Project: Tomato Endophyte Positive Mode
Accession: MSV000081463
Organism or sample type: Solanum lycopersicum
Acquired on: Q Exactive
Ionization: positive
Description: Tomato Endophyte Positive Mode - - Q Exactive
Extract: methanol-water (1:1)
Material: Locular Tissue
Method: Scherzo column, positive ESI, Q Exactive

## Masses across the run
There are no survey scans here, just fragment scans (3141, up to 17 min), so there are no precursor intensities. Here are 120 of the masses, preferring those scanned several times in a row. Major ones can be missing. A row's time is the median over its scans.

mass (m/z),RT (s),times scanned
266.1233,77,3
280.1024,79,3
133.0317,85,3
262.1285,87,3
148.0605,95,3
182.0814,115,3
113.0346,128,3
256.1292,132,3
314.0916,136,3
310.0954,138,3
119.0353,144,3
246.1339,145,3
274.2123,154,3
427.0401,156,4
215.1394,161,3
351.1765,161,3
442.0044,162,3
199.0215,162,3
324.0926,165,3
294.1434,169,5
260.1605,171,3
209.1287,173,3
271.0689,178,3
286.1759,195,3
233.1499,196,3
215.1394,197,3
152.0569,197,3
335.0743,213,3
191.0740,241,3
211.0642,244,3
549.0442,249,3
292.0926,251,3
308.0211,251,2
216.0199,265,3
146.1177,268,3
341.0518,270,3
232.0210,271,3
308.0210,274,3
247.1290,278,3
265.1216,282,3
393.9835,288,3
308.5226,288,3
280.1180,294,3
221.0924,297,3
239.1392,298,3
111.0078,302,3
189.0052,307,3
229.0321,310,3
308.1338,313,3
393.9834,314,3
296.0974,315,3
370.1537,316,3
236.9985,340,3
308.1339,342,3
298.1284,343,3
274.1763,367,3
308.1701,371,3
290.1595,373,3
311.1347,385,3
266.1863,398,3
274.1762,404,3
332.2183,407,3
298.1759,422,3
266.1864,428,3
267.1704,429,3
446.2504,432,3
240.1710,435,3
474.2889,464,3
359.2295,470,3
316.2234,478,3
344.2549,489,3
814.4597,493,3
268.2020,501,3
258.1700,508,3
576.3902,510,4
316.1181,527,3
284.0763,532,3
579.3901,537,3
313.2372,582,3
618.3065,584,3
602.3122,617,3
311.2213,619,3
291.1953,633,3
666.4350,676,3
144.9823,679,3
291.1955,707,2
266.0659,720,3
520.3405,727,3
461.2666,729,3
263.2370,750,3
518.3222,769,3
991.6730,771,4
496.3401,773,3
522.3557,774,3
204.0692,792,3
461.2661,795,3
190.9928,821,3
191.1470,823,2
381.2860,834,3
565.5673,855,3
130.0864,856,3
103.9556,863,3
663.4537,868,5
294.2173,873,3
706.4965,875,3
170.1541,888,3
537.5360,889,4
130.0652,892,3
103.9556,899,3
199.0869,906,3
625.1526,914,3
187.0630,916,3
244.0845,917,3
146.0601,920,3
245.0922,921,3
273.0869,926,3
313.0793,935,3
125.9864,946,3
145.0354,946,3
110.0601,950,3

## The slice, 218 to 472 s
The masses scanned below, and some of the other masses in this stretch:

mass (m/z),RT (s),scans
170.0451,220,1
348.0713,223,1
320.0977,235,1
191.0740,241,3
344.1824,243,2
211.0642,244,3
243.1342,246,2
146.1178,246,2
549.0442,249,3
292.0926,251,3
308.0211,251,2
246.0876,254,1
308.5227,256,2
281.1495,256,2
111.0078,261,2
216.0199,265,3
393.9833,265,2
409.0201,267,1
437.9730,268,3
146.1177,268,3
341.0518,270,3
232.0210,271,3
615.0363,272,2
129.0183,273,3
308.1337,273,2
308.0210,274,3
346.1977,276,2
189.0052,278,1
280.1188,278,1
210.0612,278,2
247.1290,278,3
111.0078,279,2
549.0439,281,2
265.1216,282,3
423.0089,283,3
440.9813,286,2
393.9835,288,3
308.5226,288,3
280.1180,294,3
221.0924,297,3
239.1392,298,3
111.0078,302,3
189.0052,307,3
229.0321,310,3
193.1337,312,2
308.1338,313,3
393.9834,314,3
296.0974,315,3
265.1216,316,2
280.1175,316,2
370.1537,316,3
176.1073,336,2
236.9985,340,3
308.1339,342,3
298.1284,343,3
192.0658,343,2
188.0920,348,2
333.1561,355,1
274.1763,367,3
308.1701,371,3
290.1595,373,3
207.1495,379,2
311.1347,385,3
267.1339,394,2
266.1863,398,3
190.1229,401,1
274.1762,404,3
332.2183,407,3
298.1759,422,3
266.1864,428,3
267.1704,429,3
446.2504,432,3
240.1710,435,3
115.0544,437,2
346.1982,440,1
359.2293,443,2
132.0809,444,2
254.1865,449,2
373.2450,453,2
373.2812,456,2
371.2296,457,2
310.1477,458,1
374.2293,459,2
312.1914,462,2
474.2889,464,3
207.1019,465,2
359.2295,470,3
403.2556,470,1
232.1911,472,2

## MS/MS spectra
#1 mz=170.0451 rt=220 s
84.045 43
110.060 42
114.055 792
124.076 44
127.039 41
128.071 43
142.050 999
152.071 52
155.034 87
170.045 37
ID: The ion is C7H8NO4+.
Peak formulas, by exact mass: 84.045 C4H6NO+; 114.055 C5H8NO2+; 127.039 C6H7O3+; 142.050 C6H8NO3+; 170.045 precursor

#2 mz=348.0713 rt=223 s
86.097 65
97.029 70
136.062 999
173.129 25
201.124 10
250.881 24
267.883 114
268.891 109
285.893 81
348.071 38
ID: Tentatively adenosine 5'-monophosphate, Nc1ncnc2c1ncn2C1OC(COP(=O)(O)O)C(O)C1O (C10H14N5O7P, [M+H]+). Likely class: Purine nucleotides.
Peak formulas, by exact mass: 86.097 C5H12N+; 97.029 C5H5O2+; 136.062 C5H6N5+; 348.071 precursor
Candidates for C10H14N5O7P [M+H]+, with the chance of each: adenosine 5'-monophosphate, Nc1ncnc2c1ncn2C1OC(COP(=O)(O)O)C(O)C1O, p=62%; 7-(5-O-phosphono-ribofuranosyl)-7H-purin-2-amine, N=c1nc2ncn(C3OC(COP(=O)(O)O)C(O)C3O)c2c[nH]1, p=5%; Alpha-adenosine monophosphate, Nc1ncnc2ncn(C3OC(COP(=O)(O)O)C(O)C3O)c12, p=4%; 2'-Adenylic acid, Nc1ncnc2c1ncn2C1OC(CO)C(O)C1OP(=O)(O)O, p=3%; not listed, p=26%

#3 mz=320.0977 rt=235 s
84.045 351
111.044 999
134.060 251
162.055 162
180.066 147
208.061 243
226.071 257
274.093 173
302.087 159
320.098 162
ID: The ion is C12H18NO9+.
Peak formulas, by exact mass: 84.045 C4H6NO+; 111.044 C6H7O2+; 134.060 C8H8NO+; 162.055 C9H8NO2+; 180.066 C9H10NO3+; 208.061 C10H10NO4+; 226.071 C10H12NO5+; 274.093 C11H16NO7+; 302.087 C12H16NO8+; 320.098 precursor

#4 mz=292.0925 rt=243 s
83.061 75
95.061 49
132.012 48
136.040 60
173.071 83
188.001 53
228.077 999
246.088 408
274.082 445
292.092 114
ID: Likely formula C13H13N3O5 ([M+H]+, ion C13H14N3O5+). Likely class: Carboxylic acids and derivatives.
Peak formulas, by exact mass: 83.061 C4H7N2+; 95.061 C5H7N2+; 136.040 C7H6NO2+; 173.071 C10H9N2O+; 228.077 C12H10N3O2+; 246.088 C12H12N3O3+; 274.082 C13H12N3O4+; 292.092 precursor

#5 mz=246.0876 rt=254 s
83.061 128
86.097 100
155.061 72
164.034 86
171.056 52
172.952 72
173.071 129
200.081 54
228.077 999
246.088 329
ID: The ion is C12H12N3O3+.
Peak formulas, by exact mass: 83.061 C4H7N2+; 155.061 C10H7N2+; 164.034 C8H6NO3+; 171.056 C10H7N2O+; 173.071 C10H9N2O+; 200.081 C11H10N3O+; 228.077 C12H10N3O2+; 246.088 precursor

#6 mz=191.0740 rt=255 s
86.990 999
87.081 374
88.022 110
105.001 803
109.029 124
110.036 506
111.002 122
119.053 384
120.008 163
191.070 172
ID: The ion is C8H15O3S+. This ion alone may not settle the call.
Peak formulas, by exact mass: 86.990 C3H3OS+; 87.081 C5H11O+; 105.001 C3H5O2S+; 109.029 C6H5O2+; 110.036 C6H6O2+•; 119.053 C5H11OS+

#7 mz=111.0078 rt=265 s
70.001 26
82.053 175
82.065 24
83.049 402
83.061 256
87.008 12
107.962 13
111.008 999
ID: Tentative composition C5H3O3+. This ion alone may not settle the call.

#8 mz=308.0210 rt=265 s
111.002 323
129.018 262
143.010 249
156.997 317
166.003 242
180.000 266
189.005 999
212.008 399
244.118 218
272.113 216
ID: Likely calcium adduct ion: CaC9H15NO6Cl+.

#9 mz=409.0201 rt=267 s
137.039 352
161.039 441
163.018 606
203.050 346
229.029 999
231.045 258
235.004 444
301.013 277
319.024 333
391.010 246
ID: Reads as metal adduct ion.

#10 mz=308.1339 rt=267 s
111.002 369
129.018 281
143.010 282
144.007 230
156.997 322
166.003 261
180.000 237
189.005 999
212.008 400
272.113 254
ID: The ion is C12H22NO8+. This scan alone may not settle the call. Some main peaks are unassigned, so the spectrum may be mixed.

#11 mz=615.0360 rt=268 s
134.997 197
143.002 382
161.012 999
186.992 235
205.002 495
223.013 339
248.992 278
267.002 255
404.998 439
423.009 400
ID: Formula candidates: C21H21NaO18P+, score 0.15. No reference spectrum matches.

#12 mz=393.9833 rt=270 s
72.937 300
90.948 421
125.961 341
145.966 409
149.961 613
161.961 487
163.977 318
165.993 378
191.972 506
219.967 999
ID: Reads as inorganic or metal-containing ion.

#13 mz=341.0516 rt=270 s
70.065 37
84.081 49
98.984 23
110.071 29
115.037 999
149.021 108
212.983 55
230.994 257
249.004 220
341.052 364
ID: Tentatively O=S(=O)(O)CC1OC(OCC(O)CO)C(O)C(O)C1O or a related isomer (C9H18O10S, [M+Na]+). Likely class: Glycerolipids.
Peak formulas, by exact mass: 115.037 C3H8NaO3+; 249.004 C6H10NaO7S+; 341.052 precursor

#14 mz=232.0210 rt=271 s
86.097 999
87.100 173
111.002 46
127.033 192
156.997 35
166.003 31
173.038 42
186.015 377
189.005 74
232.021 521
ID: Tentative composition C7H10N3O2S2+. This scan alone may not settle the call. Some main peaks are unassigned, so the spectrum may be mixed.

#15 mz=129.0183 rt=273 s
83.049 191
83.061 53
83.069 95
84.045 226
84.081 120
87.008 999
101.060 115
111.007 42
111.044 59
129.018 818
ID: Losses from the precursor: C2H2O to 87.008. By mass alone: 87.008 C3H3O3+. Formula: undetermined. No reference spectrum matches.

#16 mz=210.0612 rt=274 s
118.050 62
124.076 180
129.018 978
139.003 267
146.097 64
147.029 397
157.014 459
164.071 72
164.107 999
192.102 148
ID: [M+NH4]+ of C6H8O7, probably Citric acid, O=C(O)CC(O)(CC(=O)O)C(=O)O. Likely class: Carboxylic acids and derivatives.
Peak formulas, by exact mass: 129.018 C5H5O4+; 147.029 C5H7O5+; 157.014 C6H5O5+
Candidates for C6H8O7 [M+NH4]+, with the chance of each: Citric acid, O=C(O)CC(O)(CC(=O)O)C(=O)O, p=85%; not listed, p=15%

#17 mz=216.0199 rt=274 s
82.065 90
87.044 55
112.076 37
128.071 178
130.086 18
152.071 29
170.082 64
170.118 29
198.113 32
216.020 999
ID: Formula: undetermined. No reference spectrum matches.

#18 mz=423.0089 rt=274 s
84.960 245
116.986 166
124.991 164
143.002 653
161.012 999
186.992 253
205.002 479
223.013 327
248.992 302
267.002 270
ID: Reads as metal adduct ion.

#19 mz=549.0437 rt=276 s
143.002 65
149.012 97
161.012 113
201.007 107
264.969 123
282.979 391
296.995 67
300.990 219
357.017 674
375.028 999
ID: Formula candidates: C16H24ClN2O13P2+, score 0.11. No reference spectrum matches.

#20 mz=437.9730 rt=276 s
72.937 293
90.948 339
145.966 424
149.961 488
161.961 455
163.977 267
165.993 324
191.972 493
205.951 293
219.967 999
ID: Reads as inorganic or metal-containing ion.

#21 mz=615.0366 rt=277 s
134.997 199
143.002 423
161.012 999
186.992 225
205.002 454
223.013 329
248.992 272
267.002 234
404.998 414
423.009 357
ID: Formula: undetermined. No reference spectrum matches.

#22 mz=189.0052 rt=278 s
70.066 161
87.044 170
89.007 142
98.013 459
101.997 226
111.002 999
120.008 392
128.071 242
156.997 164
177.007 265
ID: Formula: undetermined. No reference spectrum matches.

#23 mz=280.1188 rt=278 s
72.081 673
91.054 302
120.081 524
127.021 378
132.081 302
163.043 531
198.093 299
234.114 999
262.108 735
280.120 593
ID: The ion is C14H18NO5+. This scan alone may not settle the call.
Peak formulas, by exact mass: 72.081 C4H10N+; 91.054 C7H7+; 120.081 C8H10N+; 132.081 C9H10N+; 234.114 C13H16NO3+; 262.108 C14H16NO4+; 280.120 precursor

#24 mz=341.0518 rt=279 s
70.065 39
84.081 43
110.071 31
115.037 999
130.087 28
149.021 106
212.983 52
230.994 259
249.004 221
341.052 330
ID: Tentatively O=S(=O)(O)CC1OC(OCC(O)CO)C(O)C(O)C1O or a related isomer (C9H18O10S, [M+Na]+). Likely class: Glycerolipids.
Peak formulas, by exact mass: 115.037 C3H8NaO3+; 249.004 C6H10NaO7S+; 341.052 precursor

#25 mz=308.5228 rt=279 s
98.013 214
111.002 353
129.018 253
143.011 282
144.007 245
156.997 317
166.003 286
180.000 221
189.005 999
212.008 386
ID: Formula: undetermined. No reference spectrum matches.

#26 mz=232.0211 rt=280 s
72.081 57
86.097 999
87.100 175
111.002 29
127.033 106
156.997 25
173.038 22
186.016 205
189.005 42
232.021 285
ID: Tentative composition C7H10N3O2S2+. This scan alone may not settle the call. Some main peaks are unassigned, so the spectrum may be mixed.

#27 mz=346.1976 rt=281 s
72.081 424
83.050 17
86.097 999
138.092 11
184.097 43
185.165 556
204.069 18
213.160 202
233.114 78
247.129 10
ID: Likely formula C15H27N3O6 ([M+H]+, ion C15H28N3O6+). Likely class: Polypeptides.
Peak formulas, by exact mass: 72.081 C4H10N+; 86.097 C5H12N+; 184.097 C9H14NO3+; 185.165 C10H21N2O+; 213.160 C11H21N2O2+; 233.114 C9H17N2O5+

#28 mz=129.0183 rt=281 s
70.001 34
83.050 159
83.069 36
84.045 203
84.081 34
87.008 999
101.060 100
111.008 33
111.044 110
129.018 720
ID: Tentative composition C5H5O4+.
Peak formulas, by exact mass: 87.008 C3H3O3+; 129.018 precursor
Candidates, with the chance of each: 2-methylidene-1,3-dioxane-4,6-dione, C=C1OC(=O)CC(=O)O1 as [M+H]+, p=5%; Acetonedicarboxylic acid, O=C(O)CC(=O)CC(=O)O as [M+H-H2O]+, p=5%; 3-acetyloxy-3-oxopropanoic acid, CC(=O)OC(=O)CC(=O)O as [M+H-H2O]+, p=4%; 1,4-dioxepine-5,7-dione, O=C1CC(=O)OC=CO1 as [M+H]+, p=3%; not listed, p=83%

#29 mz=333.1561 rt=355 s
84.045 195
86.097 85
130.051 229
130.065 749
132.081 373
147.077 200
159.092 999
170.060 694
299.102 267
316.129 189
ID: Tentatively tryptophylglutamine, NC(=O)CCC(NC(=O)C(N)Cc1c[nH]c2ccccc12)C(=O)O or a related isomer (C16H20N4O4, [M+H]+). Likely class: Carboxylic acids and derivatives.
Peak formulas, by exact mass: 84.045 C4H6NO+; 86.097 C5H12N+; 130.051 C5H8NO3+; 130.065 C9H8N+; 132.081 C9H10N+; 147.077 C5H11N2O3+; 159.092 C10H11N2+; 170.060 C11H8NO+; 316.129 C16H18N3O4+

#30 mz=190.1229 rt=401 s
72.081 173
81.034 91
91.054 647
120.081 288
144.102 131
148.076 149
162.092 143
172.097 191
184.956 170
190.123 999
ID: Tentative composition C12H16NO+.
Peak formulas, by exact mass: 72.081 C4H10N+; 81.034 C5H5O+; 91.054 C7H7+; 120.081 C8H10N+; 148.076 C9H10NO+; 162.092 C10H12NO+; 190.123 precursor

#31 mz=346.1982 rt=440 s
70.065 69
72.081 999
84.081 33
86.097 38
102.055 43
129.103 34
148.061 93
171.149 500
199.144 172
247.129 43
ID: Tentatively Val-Val-Glu, CC(C)C(N)C(=O)NC(C(=O)NC(CCC(=O)O)C(=O)O)C(C)C or a related isomer (C15H27N3O6, [M+H]+). Likely class: Polypeptides.
Peak formulas, by exact mass: 70.065 C4H8N+; 72.081 C4H10N+; 102.055 C4H8NO2+; 148.061 C5H10NO4+; 171.149 C9H19N2O+; 199.144 C10H19N2O2+; 247.129 C10H19N2O5+
Candidates for C15H27N3O6 [M+H]+, with the chance of each: Val-Val-Glu, CC(C)C(N)C(=O)NC(C(=O)NC(CCC(=O)O)C(=O)O)C(C)C, p=38%; not listed, p=62%

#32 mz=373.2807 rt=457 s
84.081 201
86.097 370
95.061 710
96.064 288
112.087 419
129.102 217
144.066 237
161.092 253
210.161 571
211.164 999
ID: The ion is C18H37N4O4+. Likely class: Polypeptides. This scan alone may not settle the call.
Peak formulas, by exact mass: 84.081 C5H10N+; 86.097 C5H12N+; 95.061 C5H7N2+; 112.087 C5H10N3+; 129.102 C6H13N2O+; 144.066 C6H10NO3+; 161.092 C6H13N2O3+; 210.161 C11H20N3O+

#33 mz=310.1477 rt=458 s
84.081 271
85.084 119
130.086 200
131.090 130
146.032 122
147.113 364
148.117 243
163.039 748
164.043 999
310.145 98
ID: Tentatively Caffeoyl lysine, NC(CCCCNC(=O)C=Cc1ccc(O)c(O)c1)C(=O)O or a related isomer (C15H20N2O5, [M+H]+). The selected precursor is its M+1 isotope peak.

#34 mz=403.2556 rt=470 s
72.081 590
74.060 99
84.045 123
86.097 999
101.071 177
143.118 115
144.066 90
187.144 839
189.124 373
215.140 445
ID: Likely formula C18H34N4O6 ([M+H]+, ion C18H35N4O6+).
Peak formulas, by exact mass: 72.081 C4H10N+; 74.060 C3H8NO+; 84.045 C4H6NO+; 86.097 C5H12N+; 101.071 C4H9N2O+; 143.118 C7H15N2O+; 144.066 C6H10NO3+; 187.144 C9H19N2O2+; 189.124 C8H17N2O3+; 215.140 C10H19N2O3+

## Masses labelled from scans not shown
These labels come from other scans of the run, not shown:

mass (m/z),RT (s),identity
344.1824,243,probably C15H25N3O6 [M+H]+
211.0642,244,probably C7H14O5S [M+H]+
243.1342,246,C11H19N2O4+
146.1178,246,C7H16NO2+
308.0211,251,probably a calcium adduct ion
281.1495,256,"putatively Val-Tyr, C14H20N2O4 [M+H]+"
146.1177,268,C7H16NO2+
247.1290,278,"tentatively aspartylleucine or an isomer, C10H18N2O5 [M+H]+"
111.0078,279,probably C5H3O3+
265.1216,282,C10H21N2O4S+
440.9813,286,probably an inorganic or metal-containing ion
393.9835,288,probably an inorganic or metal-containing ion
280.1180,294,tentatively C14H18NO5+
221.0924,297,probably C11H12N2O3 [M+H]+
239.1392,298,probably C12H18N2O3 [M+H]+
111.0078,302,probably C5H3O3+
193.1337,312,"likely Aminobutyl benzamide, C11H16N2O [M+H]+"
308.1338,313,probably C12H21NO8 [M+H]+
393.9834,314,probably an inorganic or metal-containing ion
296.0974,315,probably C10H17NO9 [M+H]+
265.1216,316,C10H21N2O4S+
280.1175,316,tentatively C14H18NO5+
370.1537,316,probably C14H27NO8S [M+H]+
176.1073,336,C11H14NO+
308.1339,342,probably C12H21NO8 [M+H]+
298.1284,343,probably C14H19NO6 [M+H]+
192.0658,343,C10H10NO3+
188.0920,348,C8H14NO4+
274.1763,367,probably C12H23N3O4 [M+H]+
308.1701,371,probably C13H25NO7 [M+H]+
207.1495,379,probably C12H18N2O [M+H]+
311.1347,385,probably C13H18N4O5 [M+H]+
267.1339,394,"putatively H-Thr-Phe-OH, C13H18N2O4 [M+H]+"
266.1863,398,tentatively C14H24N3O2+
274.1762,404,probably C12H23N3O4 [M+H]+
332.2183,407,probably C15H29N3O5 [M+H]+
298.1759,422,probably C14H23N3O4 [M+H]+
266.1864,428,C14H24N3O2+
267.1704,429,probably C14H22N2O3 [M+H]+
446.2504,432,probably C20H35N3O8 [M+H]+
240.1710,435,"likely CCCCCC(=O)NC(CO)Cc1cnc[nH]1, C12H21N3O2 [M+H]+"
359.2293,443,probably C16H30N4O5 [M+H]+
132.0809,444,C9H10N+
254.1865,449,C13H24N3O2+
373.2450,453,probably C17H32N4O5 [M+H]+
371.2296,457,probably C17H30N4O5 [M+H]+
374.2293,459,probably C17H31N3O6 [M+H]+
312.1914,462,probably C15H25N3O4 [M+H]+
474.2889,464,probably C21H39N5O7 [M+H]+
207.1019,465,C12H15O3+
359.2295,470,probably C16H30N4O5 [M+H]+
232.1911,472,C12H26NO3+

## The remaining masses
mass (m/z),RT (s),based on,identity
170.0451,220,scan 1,C7H8NO4+
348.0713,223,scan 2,"tentatively adenosine 5'-monophosphate, C10H14N5O7P [M+H]+"
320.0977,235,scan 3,C12H18NO9+
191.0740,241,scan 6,probably C8H15O3S+
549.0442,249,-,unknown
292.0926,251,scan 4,probably C13H13N3O5 [M+H]+
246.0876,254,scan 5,C12H12N3O3+
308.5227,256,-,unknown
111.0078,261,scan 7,tentatively C5H3O3+
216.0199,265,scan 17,unknown
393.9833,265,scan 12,probably an inorganic or metal-containing ion
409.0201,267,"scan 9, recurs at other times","probably a metal adduct ion (perhaps background, or a peak's tail)"
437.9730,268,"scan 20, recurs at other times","probably an inorganic or metal-containing ion (perhaps background, or a peak's tail)"
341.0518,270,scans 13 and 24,"tentatively O=S(=O)(O)CC1OC(OCC(O)CO)C(O)C(O)C1O or an isomer, C9H18O10S [M+Na]+"
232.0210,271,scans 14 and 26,tentatively C7H10N3O2S2+ (the spectrum may be mixed)
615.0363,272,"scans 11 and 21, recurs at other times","unknown (perhaps background, or a peak's tail)"
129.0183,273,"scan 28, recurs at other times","tentatively C5H5O4+ (perhaps background, or a peak's tail)"
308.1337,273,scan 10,probably C12H22NO8+ (the spectrum may be mixed)
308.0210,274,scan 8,probably a calcium adduct ion
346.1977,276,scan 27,probably C15H27N3O6 [M+H]+
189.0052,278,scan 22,unknown
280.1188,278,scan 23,probably C14H18NO5+
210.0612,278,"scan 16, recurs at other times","likely Citric acid, C6H8O7 [M+NH4]+ (perhaps background, or a peak's tail)"
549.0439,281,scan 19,unknown
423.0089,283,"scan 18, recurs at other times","probably a metal adduct ion (perhaps background, or a peak's tail)"
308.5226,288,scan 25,unknown
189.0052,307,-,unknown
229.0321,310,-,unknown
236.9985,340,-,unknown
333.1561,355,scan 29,"tentatively tryptophylglutamine or an isomer, C16H20N4O4 [M+H]+"
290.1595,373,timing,probably [M+H-H2O]+ of the molecule that gives 308.1701 (C13H25NO7)
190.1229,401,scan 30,tentatively C12H16NO+
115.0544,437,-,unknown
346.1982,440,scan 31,"tentatively Val-Val-Glu or an isomer, C15H27N3O6 [M+H]+"
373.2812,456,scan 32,probably C18H37N4O4+
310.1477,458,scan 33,perhaps an isotope peak of C15H21N2O5+
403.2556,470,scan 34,probably C18H34N4O6 [M+H]+

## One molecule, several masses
- At 371 s, 2 masses probably come from one molecule, C13H25NO7: 308.1701 [M+H]+ and 290.1595 [M+H-H2O]+.